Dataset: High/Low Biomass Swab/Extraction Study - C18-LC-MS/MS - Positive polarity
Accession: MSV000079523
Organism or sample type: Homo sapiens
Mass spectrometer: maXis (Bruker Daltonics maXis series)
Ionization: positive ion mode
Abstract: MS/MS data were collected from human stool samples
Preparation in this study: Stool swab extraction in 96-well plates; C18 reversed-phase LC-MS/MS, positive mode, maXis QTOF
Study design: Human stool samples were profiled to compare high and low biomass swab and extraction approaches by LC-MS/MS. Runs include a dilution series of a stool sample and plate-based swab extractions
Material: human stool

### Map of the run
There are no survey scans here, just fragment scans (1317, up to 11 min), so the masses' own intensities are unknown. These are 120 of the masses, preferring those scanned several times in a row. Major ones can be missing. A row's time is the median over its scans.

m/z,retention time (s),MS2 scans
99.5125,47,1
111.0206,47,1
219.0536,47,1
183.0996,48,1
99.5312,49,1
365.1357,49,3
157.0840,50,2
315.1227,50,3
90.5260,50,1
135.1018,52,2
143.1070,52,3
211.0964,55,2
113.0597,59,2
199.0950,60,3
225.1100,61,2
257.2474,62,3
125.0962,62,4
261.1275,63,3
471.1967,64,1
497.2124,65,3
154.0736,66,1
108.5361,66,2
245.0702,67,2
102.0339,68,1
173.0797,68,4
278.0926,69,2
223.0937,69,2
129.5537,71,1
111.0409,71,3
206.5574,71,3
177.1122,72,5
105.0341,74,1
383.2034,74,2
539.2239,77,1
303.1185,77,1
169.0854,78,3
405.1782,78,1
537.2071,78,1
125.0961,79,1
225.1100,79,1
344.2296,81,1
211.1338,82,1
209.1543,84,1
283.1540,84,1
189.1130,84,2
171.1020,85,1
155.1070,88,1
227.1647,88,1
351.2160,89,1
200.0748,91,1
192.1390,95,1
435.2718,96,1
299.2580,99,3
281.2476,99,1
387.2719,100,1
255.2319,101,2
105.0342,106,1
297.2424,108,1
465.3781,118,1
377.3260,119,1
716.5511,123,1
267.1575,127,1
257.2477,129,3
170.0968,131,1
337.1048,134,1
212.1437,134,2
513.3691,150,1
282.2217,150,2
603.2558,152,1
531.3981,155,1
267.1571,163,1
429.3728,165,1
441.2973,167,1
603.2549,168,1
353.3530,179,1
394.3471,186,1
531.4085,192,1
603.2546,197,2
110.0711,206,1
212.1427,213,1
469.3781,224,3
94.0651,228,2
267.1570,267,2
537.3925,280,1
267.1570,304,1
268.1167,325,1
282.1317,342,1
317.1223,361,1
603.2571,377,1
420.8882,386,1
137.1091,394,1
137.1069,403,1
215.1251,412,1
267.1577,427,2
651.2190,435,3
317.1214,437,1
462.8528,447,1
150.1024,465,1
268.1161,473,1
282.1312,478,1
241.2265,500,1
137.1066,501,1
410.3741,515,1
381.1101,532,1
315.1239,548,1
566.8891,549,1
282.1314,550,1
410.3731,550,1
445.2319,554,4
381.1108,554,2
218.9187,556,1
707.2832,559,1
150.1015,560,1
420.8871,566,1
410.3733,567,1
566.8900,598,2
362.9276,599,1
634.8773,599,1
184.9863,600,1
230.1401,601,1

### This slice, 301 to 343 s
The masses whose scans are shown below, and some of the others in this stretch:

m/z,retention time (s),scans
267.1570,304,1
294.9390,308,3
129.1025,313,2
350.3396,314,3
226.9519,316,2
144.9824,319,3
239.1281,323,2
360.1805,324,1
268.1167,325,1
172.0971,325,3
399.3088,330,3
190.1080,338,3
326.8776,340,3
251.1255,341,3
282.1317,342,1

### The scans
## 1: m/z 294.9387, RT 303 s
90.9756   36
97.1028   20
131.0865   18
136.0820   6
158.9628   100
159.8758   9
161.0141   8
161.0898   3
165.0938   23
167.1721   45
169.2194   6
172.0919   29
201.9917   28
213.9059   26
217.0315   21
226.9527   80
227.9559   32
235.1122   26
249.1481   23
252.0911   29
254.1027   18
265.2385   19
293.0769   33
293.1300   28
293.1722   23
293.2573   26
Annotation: Not annotated.

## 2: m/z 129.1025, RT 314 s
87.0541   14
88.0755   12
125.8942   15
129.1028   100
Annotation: Composition C6H13N2O+; not identified further.
Peak formulas, by exact mass: 87.0541 C3H7N2O+; 88.0755 C4H10NO+; 129.1028 precursor

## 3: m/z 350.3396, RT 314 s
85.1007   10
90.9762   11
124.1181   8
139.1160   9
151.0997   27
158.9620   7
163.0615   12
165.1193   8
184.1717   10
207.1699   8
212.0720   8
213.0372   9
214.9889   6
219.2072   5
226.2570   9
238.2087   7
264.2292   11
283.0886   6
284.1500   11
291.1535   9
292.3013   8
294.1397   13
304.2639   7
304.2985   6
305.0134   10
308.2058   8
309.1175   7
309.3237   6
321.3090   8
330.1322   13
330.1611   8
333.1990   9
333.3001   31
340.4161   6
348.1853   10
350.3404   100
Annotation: Precursor loses C2H6O to 304.2985. Small ions: 85.1007 C6H13+.

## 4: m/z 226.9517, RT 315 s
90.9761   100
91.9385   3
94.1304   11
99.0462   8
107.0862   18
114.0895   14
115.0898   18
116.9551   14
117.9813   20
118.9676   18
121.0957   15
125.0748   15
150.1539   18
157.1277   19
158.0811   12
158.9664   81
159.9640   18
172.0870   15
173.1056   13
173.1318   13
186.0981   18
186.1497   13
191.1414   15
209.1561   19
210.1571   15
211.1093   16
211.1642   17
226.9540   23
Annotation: Not annotated.

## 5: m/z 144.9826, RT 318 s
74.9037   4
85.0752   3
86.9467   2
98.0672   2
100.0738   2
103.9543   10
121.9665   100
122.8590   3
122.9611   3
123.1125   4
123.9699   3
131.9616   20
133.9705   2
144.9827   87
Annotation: Likely inorganic or metal-containing ion.

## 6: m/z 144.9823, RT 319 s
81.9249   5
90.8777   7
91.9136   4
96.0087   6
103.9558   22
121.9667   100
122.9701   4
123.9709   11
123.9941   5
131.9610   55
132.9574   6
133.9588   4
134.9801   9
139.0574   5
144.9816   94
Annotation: Likely iron adduct ion: FeC3H7NO2+.

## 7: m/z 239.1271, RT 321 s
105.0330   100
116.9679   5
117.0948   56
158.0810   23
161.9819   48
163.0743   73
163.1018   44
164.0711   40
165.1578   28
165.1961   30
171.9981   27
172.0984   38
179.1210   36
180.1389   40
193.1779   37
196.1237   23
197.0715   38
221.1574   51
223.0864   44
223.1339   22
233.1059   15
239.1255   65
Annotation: Best ion formula, uncertain: C13H19O4+. A better scan would help confirm this. Much of the strong signal is not assigned to this ion.

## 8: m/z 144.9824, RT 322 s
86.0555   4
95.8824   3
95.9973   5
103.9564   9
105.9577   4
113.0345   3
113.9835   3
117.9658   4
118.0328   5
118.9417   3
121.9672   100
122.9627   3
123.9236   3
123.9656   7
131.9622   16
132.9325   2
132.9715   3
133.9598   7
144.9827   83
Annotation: Likely inorganic or metal-containing ion.

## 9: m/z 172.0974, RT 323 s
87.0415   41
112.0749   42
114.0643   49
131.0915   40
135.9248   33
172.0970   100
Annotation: Best ion formula, uncertain: C8H14NO3+. A better scan would help confirm this.

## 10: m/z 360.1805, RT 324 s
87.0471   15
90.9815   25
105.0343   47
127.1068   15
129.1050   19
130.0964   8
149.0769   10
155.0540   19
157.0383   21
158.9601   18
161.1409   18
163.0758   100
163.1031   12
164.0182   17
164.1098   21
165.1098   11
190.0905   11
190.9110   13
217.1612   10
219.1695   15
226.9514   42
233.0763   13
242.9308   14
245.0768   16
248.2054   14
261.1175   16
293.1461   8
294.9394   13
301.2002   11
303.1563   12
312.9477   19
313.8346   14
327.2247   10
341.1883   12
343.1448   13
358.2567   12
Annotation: Best ion formula, uncertain: C20H26NO5+. Much of the strong signal is not assigned to this ion.

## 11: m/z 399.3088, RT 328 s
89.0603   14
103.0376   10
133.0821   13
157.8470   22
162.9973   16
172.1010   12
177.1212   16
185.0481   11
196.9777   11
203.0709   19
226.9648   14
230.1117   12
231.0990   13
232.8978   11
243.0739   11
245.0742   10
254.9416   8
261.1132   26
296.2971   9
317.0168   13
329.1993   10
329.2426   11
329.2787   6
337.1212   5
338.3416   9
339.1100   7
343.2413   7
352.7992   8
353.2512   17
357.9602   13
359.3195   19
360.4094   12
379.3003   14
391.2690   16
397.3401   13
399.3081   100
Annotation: Precursor loses HF to 379.3003. Small ions: 103.0376 C4H7O3+, 89.0603 C4H9O2+.

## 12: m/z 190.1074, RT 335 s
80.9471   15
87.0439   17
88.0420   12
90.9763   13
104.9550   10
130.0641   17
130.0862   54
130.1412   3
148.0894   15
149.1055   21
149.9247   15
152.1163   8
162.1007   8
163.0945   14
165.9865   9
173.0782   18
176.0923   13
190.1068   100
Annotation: Best ion formula, uncertain: C8H16NO4+.

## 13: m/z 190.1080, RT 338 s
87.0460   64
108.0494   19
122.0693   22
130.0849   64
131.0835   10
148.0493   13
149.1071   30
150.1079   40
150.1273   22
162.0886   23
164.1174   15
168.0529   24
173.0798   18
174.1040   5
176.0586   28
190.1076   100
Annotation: Best ion formula, uncertain: C8H16NO4+.

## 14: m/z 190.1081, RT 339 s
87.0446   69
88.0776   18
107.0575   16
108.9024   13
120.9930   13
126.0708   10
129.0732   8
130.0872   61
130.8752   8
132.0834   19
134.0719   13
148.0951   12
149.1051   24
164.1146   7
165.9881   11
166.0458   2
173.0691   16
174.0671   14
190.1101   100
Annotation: Formula candidates: C8H16NO4+, score 0.29. Precursor loses C2H4O2 to 130.0872. Small ions: 87.0446 C4H7O2+.

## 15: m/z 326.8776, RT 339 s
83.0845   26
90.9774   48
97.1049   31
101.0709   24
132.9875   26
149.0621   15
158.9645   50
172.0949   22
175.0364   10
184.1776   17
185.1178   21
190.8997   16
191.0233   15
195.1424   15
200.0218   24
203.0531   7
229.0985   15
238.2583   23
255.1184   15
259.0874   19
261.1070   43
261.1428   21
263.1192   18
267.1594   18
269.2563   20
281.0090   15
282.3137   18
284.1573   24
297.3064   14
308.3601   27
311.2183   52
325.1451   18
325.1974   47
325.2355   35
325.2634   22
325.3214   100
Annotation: Small ions: 101.0709 C4H9N2O+, 83.0845 C6H11+.

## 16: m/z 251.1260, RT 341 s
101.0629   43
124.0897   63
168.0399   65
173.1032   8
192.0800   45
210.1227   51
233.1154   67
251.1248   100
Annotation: Precursor loses H2O to 233.1154.

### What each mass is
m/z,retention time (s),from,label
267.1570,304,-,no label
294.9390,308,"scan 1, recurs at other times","no label (perhaps background, or a peak's tail)"
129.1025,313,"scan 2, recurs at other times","C6H13N2O+ (perhaps background, or a peak's tail)"
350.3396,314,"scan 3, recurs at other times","no label (perhaps background, or a peak's tail)"
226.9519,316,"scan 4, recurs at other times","no label (perhaps background, or a peak's tail)"
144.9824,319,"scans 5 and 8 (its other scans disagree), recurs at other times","probably an inorganic or metal-containing ion (perhaps background, or a peak's tail)"
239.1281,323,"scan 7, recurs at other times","tentatively C13H19O4+ (the spectrum may be mixed) (perhaps background, or a peak's tail)"
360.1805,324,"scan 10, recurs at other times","tentatively C20H26NO5+ (the spectrum may be mixed) (perhaps background, or a peak's tail)"
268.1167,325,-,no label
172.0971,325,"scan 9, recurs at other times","tentatively C8H14NO3+ (perhaps background, or a peak's tail)"
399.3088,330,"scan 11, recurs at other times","no label (perhaps background, or a peak's tail)"
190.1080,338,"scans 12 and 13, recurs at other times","tentatively C8H16NO4+ (perhaps background, or a peak's tail)"
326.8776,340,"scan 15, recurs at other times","no label (perhaps background, or a peak's tail)"
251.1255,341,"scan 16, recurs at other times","no label (perhaps background, or a peak's tail)"
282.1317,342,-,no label